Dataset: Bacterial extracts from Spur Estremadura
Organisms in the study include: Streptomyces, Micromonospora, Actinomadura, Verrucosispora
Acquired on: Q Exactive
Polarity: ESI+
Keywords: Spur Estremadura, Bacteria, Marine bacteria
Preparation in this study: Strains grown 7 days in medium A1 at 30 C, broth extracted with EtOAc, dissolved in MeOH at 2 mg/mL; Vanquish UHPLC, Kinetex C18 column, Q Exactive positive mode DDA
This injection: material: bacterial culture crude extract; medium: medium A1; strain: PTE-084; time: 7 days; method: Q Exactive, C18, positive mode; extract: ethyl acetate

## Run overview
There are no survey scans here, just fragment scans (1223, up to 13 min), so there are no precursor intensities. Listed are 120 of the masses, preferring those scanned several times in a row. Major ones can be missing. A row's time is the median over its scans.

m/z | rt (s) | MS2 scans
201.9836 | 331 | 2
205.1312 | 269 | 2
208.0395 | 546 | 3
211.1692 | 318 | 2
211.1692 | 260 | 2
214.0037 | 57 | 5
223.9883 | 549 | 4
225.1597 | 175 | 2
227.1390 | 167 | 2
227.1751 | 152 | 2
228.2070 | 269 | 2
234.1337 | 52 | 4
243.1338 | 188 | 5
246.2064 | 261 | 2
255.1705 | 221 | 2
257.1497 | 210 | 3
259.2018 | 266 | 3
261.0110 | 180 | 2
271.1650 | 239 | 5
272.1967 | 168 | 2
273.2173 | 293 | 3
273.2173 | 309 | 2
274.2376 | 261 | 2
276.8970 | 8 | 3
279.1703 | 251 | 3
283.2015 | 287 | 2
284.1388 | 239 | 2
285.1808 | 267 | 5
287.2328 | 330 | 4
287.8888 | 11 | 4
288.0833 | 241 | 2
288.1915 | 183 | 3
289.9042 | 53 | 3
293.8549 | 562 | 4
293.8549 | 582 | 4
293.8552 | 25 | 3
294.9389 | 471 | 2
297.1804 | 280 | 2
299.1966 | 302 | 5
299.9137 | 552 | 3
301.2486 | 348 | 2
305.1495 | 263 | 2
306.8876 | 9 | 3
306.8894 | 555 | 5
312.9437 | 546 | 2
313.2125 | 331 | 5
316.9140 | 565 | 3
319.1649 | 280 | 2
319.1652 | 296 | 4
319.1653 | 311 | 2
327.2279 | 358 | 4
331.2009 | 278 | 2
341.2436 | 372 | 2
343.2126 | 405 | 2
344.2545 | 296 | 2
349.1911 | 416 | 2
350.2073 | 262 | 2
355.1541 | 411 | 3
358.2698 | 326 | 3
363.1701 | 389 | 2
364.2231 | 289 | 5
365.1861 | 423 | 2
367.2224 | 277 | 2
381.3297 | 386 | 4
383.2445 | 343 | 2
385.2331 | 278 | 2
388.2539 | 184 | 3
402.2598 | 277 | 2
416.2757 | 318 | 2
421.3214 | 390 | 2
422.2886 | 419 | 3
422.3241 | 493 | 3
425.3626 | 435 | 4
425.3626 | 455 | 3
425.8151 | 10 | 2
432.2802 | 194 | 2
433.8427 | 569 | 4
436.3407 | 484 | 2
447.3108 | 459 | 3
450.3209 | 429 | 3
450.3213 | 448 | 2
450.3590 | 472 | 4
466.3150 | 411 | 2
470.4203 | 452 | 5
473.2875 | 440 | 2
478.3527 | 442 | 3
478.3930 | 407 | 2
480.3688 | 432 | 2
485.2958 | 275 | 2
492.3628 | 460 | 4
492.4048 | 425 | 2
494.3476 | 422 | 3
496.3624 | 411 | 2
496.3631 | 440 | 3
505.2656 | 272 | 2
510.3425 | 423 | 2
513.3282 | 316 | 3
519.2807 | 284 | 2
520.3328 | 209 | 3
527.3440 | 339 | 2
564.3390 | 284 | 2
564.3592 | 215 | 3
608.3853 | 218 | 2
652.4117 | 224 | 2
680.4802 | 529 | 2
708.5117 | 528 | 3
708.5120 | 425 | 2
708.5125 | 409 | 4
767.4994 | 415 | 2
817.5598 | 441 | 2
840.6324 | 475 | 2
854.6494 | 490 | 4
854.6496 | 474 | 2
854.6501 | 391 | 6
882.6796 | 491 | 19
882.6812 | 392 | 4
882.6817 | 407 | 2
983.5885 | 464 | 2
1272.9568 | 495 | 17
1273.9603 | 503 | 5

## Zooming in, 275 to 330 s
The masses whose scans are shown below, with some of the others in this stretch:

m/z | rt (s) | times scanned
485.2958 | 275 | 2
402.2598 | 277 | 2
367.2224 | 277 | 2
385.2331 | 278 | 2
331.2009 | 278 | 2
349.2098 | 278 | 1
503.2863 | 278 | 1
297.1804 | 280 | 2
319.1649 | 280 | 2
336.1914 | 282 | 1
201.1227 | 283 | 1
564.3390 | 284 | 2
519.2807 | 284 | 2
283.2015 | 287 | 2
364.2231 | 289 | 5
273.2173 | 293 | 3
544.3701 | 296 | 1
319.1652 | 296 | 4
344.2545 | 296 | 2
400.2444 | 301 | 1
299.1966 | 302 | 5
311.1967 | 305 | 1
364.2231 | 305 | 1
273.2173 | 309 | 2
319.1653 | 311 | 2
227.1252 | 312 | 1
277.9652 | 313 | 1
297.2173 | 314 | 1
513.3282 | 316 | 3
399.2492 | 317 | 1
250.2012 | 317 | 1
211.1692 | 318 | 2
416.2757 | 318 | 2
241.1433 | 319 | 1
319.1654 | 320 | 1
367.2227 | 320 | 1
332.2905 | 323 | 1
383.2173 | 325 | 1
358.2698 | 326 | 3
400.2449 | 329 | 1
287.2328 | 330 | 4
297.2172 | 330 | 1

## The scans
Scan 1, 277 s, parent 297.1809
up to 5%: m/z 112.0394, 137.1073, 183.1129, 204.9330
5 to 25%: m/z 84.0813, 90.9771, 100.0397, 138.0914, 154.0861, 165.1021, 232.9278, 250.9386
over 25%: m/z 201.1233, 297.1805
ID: Composition C15H25N2O4+; not identified further. Confidence 0.95.
Fragment ions:
  84.0813 C5H10N+
  100.0397 C4H6NO2+
  112.0394 C5H6NO2+
  137.1073 C8H13N2+
  138.0914 C8H12NO+
  154.0861 C8H12NO2+
  165.1021 C9H13N2O+
  183.1129 C9H15N2O2+
  201.1233 C9H17N2O3+ (C6H8O lost)
  297.1805 C15H25N2O4+ precursor

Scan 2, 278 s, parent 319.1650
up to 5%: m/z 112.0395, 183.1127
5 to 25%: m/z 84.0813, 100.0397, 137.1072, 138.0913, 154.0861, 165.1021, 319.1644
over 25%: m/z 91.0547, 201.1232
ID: Tentatively Terragine B, O=C(Cc1ccccc1)N(O)CCCCCN1C(=O)CCC1=O (C17H22N2O4, [M+H]+). Confidence 0.64.
Fragment ions:
  84.0813 C5H10N+
  91.0547 C7H7+
  100.0397 C4H6NO2+
  112.0395 C5H6NO2+
  137.1072 C8H13N2+
  138.0913 C8H12NO+
  154.0861 C8H12NO2+
  165.1021 C9H13N2O+
  183.1127 C9H15N2O2+
  201.1232 C9H17N2O3+
  319.1644 C17H23N2O4+ precursor
Structure candidates for C17H22N2O4 [M+H]+, most likely first:
  0.64 Terragine B, O=C(Cc1ccccc1)N(O)CCCCCN1C(=O)CCC1=O
  0.36 other

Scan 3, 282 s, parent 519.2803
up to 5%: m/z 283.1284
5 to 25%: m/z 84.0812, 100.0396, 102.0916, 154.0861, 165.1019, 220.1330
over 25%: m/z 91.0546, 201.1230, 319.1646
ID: Ion C26H39N4O7+, likely [M+H]+ of C26H38N4O7; structure open. Confidence 0.96.
Fragment ions:
  84.0812 C5H10N+
  91.0546 C7H7+
  100.0396 C4H6NO2+
  102.0916 C5H12NO+
  154.0861 C8H12NO2+
  165.1019 C9H13N2O+
  201.1230 C9H17N2O3+
  220.1330 C13H18NO2+
  283.1284 C13H19N2O5+
  319.1646 C17H23N2O4+
Structure candidates, most likely first:
  0.43 O=C(CCC(=O)N(O)CCCCCN1C(=O)CCC1=O)NCCCCCN(O)C(=O)Cc1ccccc1 as [M+H]+
  0.08 O=C(O)CCC(=O)NCCCCCN(O)C(=O)CCC(=O)NCCCCCN(O)C(=O)Cc1ccccc1 as [M+H-H2O]+
  0.49 other

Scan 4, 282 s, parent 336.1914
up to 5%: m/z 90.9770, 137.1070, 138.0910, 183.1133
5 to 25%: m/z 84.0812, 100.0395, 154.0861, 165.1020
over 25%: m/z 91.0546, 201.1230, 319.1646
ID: Comes out with scan 2, and the two masses fit one molecule, C17H22N2O4, as [M+H]+ there and [M+NH4]+ here. That would make the ion C17H26N3O4+.
Fragment ions:
  84.0812 C5H10N+
  91.0546 C7H7+
  100.0395 C4H6NO2+
  137.1070 C8H13N2+
  154.0861 C8H12NO2+
  165.1020 C9H13N2O+
  201.1230 C9H17N2O3+
  319.1646 C17H23N2O4+ (NH3 lost)

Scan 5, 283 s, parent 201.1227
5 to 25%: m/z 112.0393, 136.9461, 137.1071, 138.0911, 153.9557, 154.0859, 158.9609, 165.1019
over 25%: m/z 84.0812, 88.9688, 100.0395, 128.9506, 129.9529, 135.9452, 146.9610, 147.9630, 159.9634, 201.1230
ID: Tentative composition C9H17N2O3+. This spectrum alone may not be enough to confirm it. Much of the strong signal is not assigned to this ion.

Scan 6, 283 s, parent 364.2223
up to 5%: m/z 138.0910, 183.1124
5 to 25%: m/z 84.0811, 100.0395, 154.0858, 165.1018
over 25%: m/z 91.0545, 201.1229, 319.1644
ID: Tentative composition C19H30N3O4+. Confidence 0.69.
Fragment ions:
  84.0811 C5H10N+
  91.0545 C7H7+
  100.0395 C4H6NO2+
  154.0858 C8H12NO2+
  165.1018 C9H13N2O+
  183.1124 C9H15N2O2+
  201.1229 C9H17N2O3+

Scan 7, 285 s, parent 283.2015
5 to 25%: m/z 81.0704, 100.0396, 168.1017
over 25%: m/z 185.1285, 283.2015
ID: Ion C15H27N2O3+, likely [M+H]+ of C15H26N2O3; structure open. Confidence 0.71.
Fragment ions:
  81.0704 C6H9+
  100.0396 C4H6NO2+
  168.1017 C9H14NO2+
  185.1285 C9H17N2O2+ (C6H10O lost)
  283.2015 C15H27N2O3+ precursor

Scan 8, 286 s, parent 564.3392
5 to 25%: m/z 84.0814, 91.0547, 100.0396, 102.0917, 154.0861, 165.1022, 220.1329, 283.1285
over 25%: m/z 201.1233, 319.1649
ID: Fragments with one fitting formula: 102.0917 C5H12NO+, 100.0396 C4H6NO2+, 91.0547 C7H7+, 84.0814 C5H10N+. Possible markers: 91.0547 (benzyl or tropylium). Formula: undetermined. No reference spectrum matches.

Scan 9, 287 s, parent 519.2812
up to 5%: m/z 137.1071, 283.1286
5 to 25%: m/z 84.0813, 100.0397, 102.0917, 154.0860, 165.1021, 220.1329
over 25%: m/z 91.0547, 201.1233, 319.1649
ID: Ion C26H39N4O7+, likely [M+H]+ of C26H38N4O7; structure open. Confidence 0.96.
Fragment ions:
  84.0813 C5H10N+
  91.0547 C7H7+
  100.0397 C4H6NO2+
  102.0917 C5H12NO+
  154.0860 C8H12NO2+
  165.1021 C9H13N2O+
  201.1233 C9H17N2O3+
  220.1329 C13H18NO2+
  283.1286 C13H19N2O5+
  319.1649 C17H23N2O4+
Structure candidates, most likely first:
  0.43 O=C(CCC(=O)N(O)CCCCCN1C(=O)CCC1=O)NCCCCCN(O)C(=O)Cc1ccccc1 as [M+H]+
  0.08 O=C(O)CCC(=O)NCCCCCN(O)C(=O)CCC(=O)NCCCCCN(O)C(=O)Cc1ccccc1 as [M+H-H2O]+
  0.49 other

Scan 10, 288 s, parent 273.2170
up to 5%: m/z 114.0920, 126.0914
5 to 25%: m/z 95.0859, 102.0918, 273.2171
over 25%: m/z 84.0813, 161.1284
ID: Ion C14H29N2O3+, likely [M+H]+ of C14H28N2O3; structure open. Confidence 0.94.
Fragment ions:
  84.0813 C5H10N+
  95.0859 C7H11+
  102.0918 C5H12NO+
  126.0914 C7H12NO+
  161.1284 C7H17N2O2+
  273.2171 C14H29N2O3+ precursor

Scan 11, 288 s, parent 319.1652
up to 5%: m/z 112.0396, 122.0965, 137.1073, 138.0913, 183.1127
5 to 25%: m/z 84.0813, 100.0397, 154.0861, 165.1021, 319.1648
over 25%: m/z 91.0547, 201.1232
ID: Tentatively Terragine B, O=C(Cc1ccccc1)N(O)CCCCCN1C(=O)CCC1=O (C17H22N2O4, [M+H]+). Confidence 0.64.
Fragment ions:
  84.0813 C5H10N+
  91.0547 C7H7+
  100.0397 C4H6NO2+
  137.1073 C8H13N2+
  138.0913 C8H12NO+
  154.0861 C8H12NO2+
  165.1021 C9H13N2O+
  183.1127 C9H15N2O2+
  201.1232 C9H17N2O3+
  319.1648 C17H23N2O4+ precursor
Structure candidates for C17H22N2O4 [M+H]+, most likely first:
  0.64 Terragine B, O=C(Cc1ccccc1)N(O)CCCCCN1C(=O)CCC1=O
  0.36 other

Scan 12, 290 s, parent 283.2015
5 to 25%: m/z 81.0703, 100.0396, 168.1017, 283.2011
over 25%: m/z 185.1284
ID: Ion C15H27N2O3+, likely [M+H]+ of C15H26N2O3; structure open. Confidence 0.71.
Fragment ions:
  81.0703 C6H9+
  100.0396 C4H6NO2+
  168.1017 C9H14NO2+
  185.1284 C9H17N2O2+ (C6H10O lost)
  283.2011 C15H27N2O3+ precursor

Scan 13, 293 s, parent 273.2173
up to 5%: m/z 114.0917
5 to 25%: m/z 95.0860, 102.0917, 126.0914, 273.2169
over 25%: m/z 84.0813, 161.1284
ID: Ion C14H29N2O3+, likely [M+H]+ of C14H28N2O3; structure open. Confidence 0.94.
Fragment ions:
  84.0813 C5H10N+
  95.0860 C7H11+
  102.0917 C5H12NO+
  126.0914 C7H12NO+
  161.1284 C7H17N2O2+
  273.2169 C14H29N2O3+ precursor

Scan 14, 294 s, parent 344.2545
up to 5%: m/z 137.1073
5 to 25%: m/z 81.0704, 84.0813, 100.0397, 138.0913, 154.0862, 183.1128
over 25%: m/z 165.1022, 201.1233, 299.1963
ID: Tentative composition C17H34N3O4+. Confidence 0.51.
Fragment ions:
  81.0704 C6H9+
  84.0813 C5H10N+
  100.0397 C4H6NO2+
  137.1073 C8H13N2+
  138.0913 C8H12NO+
  154.0862 C8H12NO2+
  165.1022 C9H13N2O+
  183.1128 C9H15N2O2+
  201.1233 C9H17N2O3+
  299.1963 C15H27N2O4+ (C2H7N lost)

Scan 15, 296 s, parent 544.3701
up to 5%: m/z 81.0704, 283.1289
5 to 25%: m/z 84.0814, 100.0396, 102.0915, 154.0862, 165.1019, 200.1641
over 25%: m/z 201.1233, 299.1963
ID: Fragments with one fitting formula: 102.0915 C5H12NO+, 100.0396 C4H6NO2+, 84.0814 C5H10N+. Formula: undetermined. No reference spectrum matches.

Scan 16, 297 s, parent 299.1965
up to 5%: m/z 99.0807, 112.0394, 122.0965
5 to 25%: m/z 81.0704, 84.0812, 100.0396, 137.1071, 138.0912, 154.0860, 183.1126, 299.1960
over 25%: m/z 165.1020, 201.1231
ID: Composition C15H27N2O4+; not identified further. Confidence 0.99.
Fragment ions:
  81.0704 C6H9+
  84.0812 C5H10N+
  100.0396 C4H6NO2+
  112.0394 C5H6NO2+
  122.0965 C8H12N+
  137.1071 C8H13N2+
  138.0912 C8H12NO+
  154.0860 C8H12NO2+
  165.1020 C9H13N2O+
  183.1126 C9H15N2O2+
  201.1231 C9H17N2O3+ (C6H10O lost)
  299.1960 C15H27N2O4+ precursor

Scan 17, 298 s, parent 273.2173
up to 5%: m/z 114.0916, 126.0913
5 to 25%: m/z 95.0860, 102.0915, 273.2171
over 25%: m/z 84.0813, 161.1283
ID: Ion C14H29N2O3+, likely [M+H]+ of C14H28N2O3; structure open. Confidence 0.94.
Fragment ions:
  84.0813 C5H10N+
  95.0860 C7H11+
  102.0915 C5H12NO+
  114.0916 C6H12NO+
  126.0913 C7H12NO+
  161.1283 C7H17N2O2+
  273.2171 C14H29N2O3+ precursor

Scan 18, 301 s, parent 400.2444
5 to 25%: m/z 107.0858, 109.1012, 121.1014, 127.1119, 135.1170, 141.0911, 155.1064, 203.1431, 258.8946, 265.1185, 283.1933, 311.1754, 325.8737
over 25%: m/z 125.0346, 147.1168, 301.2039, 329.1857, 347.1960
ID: Tentative composition C19H34N3O6+. Confidence 0.81. Class: Prenol lipids.
Fragment ions:
  107.0858 C8H11+
  109.1012 C8H13+
  121.1014 C9H13+
  125.0346 C5H5N2O2+
  127.1119 C8H15O+
  135.1170 C10H15+
  141.0911 C8H13O2+
  147.1168 C11H15+
  155.1064 C9H15O2+
  203.1431 C14H19O+
  311.1754 C19H23N2O2+
  329.1857 C19H25N2O3+
  347.1960 C19H27N2O4+ (2 H2O + NH3 lost)
Structure candidates for C19H30N2O6 [M+NH4]+, most likely first:
  0.14 CC(C)(O)C1CCC(C)(C2CCC(C)(C(O)Cc3c[nH]c([N+](=O)[O-])c3)O2)O1
  0.86 other

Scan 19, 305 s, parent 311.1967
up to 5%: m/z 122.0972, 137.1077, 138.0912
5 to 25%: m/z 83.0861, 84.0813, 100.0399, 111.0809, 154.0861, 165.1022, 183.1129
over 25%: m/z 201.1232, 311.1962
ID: Composition C16H27N2O4+; not identified further. Confidence 0.95.
Fragment ions:
  83.0861 C6H11+
  84.0813 C5H10N+
  100.0399 C4H6NO2+
  111.0809 C7H11O+
  154.0861 C8H12NO2+
  165.1022 C9H13N2O+
  183.1129 C9H15N2O2+
  201.1232 C9H17N2O3+
  311.1962 C16H27N2O4+ precursor

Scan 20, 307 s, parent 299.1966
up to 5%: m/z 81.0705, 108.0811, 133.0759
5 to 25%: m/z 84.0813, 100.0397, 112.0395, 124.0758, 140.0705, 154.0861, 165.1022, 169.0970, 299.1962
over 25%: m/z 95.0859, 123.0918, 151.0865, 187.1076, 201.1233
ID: Tentative composition C15H27N2O4+. Confidence 0.65.
Fragment ions:
  81.0705 C6H9+
  84.0813 C5H10N+
  95.0859 C7H11+
  100.0397 C4H6NO2+
  112.0395 C5H6NO2+
  123.0918 C7H11N2+
  124.0758 C7H10NO+
  133.0759 C8H9N2+
  140.0705 C7H10NO2+
  151.0865 C8H11N2O+
  154.0861 C8H12NO2+
  165.1022 C9H13N2O+
  169.0970 C8H13N2O2+
  187.1076 C8H15N2O3+
  201.1233 C9H17N2O3+ (C6H10O lost)
  299.1962 C15H27N2O4+ precursor

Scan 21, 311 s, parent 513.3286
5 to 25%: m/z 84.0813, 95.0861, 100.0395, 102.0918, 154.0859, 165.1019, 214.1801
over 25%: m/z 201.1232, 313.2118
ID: Ion C25H45N4O7+, likely [M+H]+ of C25H44N4O7; structure open. Confidence 0.95.
Fragment ions:
  84.0813 C5H10N+
  95.0861 C7H11+
  100.0395 C4H6NO2+
  102.0918 C5H12NO+
  154.0859 C8H12NO2+
  165.1019 C9H13N2O+
  201.1232 C9H17N2O3+
  214.1801 C12H24NO2+
  313.2118 C16H29N2O4+

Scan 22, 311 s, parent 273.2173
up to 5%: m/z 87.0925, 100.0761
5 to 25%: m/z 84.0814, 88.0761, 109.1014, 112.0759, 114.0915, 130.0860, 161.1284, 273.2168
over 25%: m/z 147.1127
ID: [M+H]+ of C14H28N2O3; a weak lead is Lys-C8:0, CCCCCCCC(=O)NC(CCCCN)C(=O)O or something close to it. Confidence 0.59. Class: Carboxylic acids and derivatives.
Fragment ions:
  84.0814 C5H10N+
  88.0761 C4H10NO+
  100.0761 C5H10NO+
  109.1014 C8H13+
  112.0759 C6H10NO+
  114.0915 C6H12NO+
  130.0860 C6H12NO2+
  147.1127 C6H15N2O2+
  161.1284 C7H17N2O2+
  273.2168 C14H29N2O3+ precursor

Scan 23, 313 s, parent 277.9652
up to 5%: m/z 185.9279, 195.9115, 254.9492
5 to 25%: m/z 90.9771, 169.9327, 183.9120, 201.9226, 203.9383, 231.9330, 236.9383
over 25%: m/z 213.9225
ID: Likely inorganic or metal-containing ion. Confidence 0.80.

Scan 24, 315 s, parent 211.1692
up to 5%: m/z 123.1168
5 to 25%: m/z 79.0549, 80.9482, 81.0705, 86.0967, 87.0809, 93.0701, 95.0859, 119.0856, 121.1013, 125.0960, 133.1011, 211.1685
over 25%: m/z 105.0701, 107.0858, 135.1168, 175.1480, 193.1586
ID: Ion C13H23O2+, likely [M+H]+ of C13H22O2; structure open. Confidence 0.88.
Fragment ions:
  79.0549 C6H7+
  81.0705 C6H9+
  87.0809 C5H11O+
  93.0701 C7H9+
  95.0859 C7H11+
  105.0701 C8H9+
  107.0858 C8H11+
  121.1013 C9H13+ (C4H10O2 lost)
  123.1168 C9H15+ (C4H8O2 lost)
  125.0960 C8H13O+ (C5H10O lost)
  133.1011 C10H13+
  135.1168 C10H15+ (C3H8O2 lost)
  175.1480 C13H19+ (2 H2O lost)
  193.1586 C13H21O+ (H2O lost)
  211.1685 C13H23O2+ precursor

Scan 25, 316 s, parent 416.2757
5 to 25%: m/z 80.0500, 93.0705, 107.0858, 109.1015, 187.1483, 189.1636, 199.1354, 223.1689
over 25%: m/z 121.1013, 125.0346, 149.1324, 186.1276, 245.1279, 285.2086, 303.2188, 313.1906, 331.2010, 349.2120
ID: Fragments with one fitting formula: 149.1324 C11H17+, 125.0346 C5H5N2O2+, 121.1013 C9H13+, 109.1015 C8H13+, 107.0858 C8H11+, 93.0705 C7H9+, 80.0500 C5H6N+. Formula: undetermined. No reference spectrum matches.

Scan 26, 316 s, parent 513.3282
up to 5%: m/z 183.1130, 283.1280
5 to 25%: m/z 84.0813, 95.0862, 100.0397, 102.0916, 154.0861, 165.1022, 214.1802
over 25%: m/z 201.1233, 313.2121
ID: Ion C25H45N4O7+, likely [M+H]+ of C25H44N4O7; structure open. Confidence 0.95.
Fragment ions:
  84.0813 C5H10N+
  95.0862 C7H11+
  100.0397 C4H6NO2+
  102.0916 C5H12NO+
  154.0861 C8H12NO2+
  165.1022 C9H13N2O+
  201.1233 C9H17N2O3+
  214.1802 C12H24NO2+
  313.2121 C16H29N2O4+

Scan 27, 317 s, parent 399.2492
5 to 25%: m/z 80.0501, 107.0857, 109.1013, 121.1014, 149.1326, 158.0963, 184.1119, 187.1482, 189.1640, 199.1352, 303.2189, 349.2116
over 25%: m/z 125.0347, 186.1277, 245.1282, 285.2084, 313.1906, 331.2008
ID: Tentative composition C20H35N2O6+. Confidence 0.64.
Fragment ions:
  80.0501 C5H6N+
  107.0857 C8H11+
  109.1013 C8H13+
  121.1014 C9H13+
  125.0347 C5H5N2O2+
  149.1326 C11H17+
  158.0963 C11H12N+
  184.1119 C13H14N+
  186.1277 C13H16N+
  187.1482 C14H19+
  189.1640 C14H21+
  199.1352 C14H17N+•
  285.2084 C19H27NO+•
  303.2189 C19H29NO2+•
  313.1906 C19H25N2O2+
  331.2008 C19H27N2O3+
  349.2116 C19H29N2O4+
Structure candidates for C20H34N2O6 [M+H]+, most likely first:
  0.21 Heronapyrrole A, COC(C)(C)C(O)CCC(C)=CCCC(C)(O)C(O)Cc1c[nH]c([N+](=O)[O-])c1
  0.03 CC(=CCCCC(C)(O)C(O)Cc1c[nH]c([N+](=O)[O-])c1)CCC(O)C(C)(C)O (in silico)
  0.76 other

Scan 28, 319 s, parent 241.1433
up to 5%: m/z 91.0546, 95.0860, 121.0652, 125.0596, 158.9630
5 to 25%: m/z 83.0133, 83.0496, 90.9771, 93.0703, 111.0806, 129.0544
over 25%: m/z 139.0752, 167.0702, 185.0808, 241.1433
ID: Ion C13H21O4+, likely [M+H]+ of C13H20O4; structure open. Confidence 0.96.
Fragment ions:
  83.0133 C4H3O2+
  83.0496 C5H7O+
  93.0703 C7H9+
  111.0806 C7H11O+
  121.0652 C8H9O+
  129.0544 C6H9O3+
  139.0752 C8H11O2+
  167.0702 C9H11O3+ (C4H10O lost)
  185.0808 C9H13O4+ (C4H8 lost)
  241.1433 C13H21O4+ precursor

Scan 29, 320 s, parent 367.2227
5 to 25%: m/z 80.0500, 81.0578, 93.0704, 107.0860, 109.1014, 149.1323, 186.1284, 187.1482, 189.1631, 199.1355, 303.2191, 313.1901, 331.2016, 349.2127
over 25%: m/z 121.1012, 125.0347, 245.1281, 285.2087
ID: Ion C19H31N2O5+, likely [M+H]+ of C19H30N2O5; structure open. Confidence 0.96.
Fragment ions:
  80.0500 C5H6N+
  93.0704 C7H9+
  107.0860 C8H11+
  109.1014 C8H13+
  121.1012 C9H13+
  125.0347 C5H5N2O2+
  149.1323 C11H17+
  186.1284 C13H16N+
  187.1482 C14H19+
  199.1355 C14H17N+•
  313.1901 C16H27NO5+•
  331.2016 C19H27N2O3+ (2 H2O lost)
  349.2127 C19H29N2O4+ (H2O lost)
Structure candidates for C19H30N2O5 [M+H]+, most likely first:
  0.13 Heronapyrrole D, CC(=CCc1c[nH]c([N+](=O)[O-])c1)CCC(O)C1(C)CCC(C(C)(C)O)O1
  0.87 other

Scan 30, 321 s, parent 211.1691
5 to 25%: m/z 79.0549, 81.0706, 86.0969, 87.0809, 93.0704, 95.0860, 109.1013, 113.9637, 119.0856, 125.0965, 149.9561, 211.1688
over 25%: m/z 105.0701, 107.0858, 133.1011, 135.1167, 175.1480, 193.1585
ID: Ion C13H23O2+, likely [M+H]+ of C13H22O2; structure open. Confidence 0.87.
Fragment ions:
  79.0549 C6H7+
  81.0706 C6H9+
  87.0809 C5H11O+
  93.0704 C7H9+
  95.0860 C7H11+
  105.0701 C8H9+
  107.0858 C8H11+
  109.1013 C8H13+
  125.0965 C8H13O+ (C5H10O lost)
  133.1011 C10H13+
  135.1167 C10H15+ (C3H8O2 lost)
  175.1480 C13H19+ (2 H2O lost)
  193.1585 C13H21O+ (H2O lost)
  211.1688 C13H23O2+ precursor

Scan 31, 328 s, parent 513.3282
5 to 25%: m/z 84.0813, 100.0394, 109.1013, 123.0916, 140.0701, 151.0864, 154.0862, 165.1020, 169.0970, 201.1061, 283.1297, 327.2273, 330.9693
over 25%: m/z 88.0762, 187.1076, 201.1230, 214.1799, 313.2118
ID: [M+H]+ of C25H44N4O7; probably O=C1CCCCCCCC(=O)N(O)CCCCCNC(=O)CCC(=O)N(O)CCCCCNC(=O)C1 or a near isomer. Confidence 0.77.
Fragment ions:
  84.0813 C5H10N+
  88.0762 C4H10NO+
  100.0394 C4H6NO2+
  109.1013 C8H13+
  123.0916 C7H11N2+
  140.0701 C7H10NO2+
  151.0864 C8H11N2O+
  154.0862 C8H12NO2+
  165.1020 C9H13N2O+
  169.0970 C8H13N2O2+
  187.1076 C8H15N2O3+
  201.1230 C9H17N2O3+
  214.1799 C12H24NO2+
  283.1297 C13H19N2O5+
  313.2118 C16H29N2O4+
  327.2273 C17H31N2O4+
Structure candidates for C25H44N4O7 [M+H]+, most likely first:
  0.36 O=C1CCCCCCCC(=O)N(O)CCCCCNC(=O)CCC(=O)N(O)CCCCCNC(=O)C1
  0.64 other

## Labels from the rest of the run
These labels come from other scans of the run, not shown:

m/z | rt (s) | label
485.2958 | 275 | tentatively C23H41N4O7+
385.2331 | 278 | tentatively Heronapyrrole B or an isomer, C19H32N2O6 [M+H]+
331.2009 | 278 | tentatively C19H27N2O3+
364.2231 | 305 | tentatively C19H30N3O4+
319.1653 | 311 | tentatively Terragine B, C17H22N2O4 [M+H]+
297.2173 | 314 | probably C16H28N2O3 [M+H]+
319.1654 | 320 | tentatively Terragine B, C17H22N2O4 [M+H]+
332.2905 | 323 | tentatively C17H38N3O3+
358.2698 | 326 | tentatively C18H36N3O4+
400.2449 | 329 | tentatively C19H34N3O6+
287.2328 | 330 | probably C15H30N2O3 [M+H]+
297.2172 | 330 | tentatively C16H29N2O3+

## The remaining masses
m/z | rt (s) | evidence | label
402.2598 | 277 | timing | probably [M+NH4]+ of the molecule that gives 385.2331 (tentatively Heronapyrrole B or an isomer)
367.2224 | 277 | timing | probably [M+H-H2O]+ of the molecule that gives 385.2331 (tentatively Heronapyrrole B or an isomer)
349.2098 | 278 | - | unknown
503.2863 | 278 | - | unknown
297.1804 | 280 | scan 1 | C15H25N2O4+
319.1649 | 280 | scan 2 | tentatively Terragine B, C17H22N2O4 [M+H]+
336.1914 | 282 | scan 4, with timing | probably [M+NH4]+ of the molecule that gives 319.1649 (tentatively Terragine B)
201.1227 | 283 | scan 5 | tentatively C9H17N2O3+ (the spectrum may be mixed)
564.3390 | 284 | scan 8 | unknown
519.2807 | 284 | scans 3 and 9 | probably C26H38N4O7 [M+H]+
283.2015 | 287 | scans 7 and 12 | probably C15H26N2O3 [M+H]+
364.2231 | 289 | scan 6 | tentatively C19H30N3O4+
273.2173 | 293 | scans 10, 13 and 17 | probably C14H28N2O3 [M+H]+
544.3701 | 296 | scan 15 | unknown
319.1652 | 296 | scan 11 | tentatively Terragine B, C17H22N2O4 [M+H]+
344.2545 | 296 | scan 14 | tentatively C17H34N3O4+
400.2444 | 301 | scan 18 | tentatively C19H34N3O6+
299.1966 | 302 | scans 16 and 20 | C15H27N2O4+
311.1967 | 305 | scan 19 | C16H27N2O4+
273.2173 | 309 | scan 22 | tentatively Lys-C8:0 or an isomer, C14H28N2O3 [M+H]+
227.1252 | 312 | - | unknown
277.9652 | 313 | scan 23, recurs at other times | probably an inorganic or metal-containing ion (perhaps background, or a peak's tail)
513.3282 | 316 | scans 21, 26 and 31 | likely O=C1CCCCCCCC(=O)N(O)CCCCCNC(=O)CCC(=O)N(O)CCCCCNC(=O)C1 or an isomer, C25H44N4O7 [M+H]+
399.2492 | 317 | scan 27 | tentatively C20H35N2O6+
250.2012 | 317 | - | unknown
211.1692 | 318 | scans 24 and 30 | probably C13H22O2 [M+H]+
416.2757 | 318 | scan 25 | unknown
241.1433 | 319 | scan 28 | probably C13H20O4 [M+H]+
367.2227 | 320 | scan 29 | probably C19H30N2O5 [M+H]+
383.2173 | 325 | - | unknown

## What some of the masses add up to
- At 278 s, 3 masses probably come from one molecule, tentatively Heronapyrrole B or an isomer (C19H32N2O6): 385.2331 [M+H]+, 402.2598 [M+NH4]+ and 367.2224 [M+H-H2O]+.
- At 280 s, 2 masses probably come from one molecule, tentatively Terragine B (C17H22N2O4): 319.1649 [M+H]+ and 336.1914 [M+NH4]+.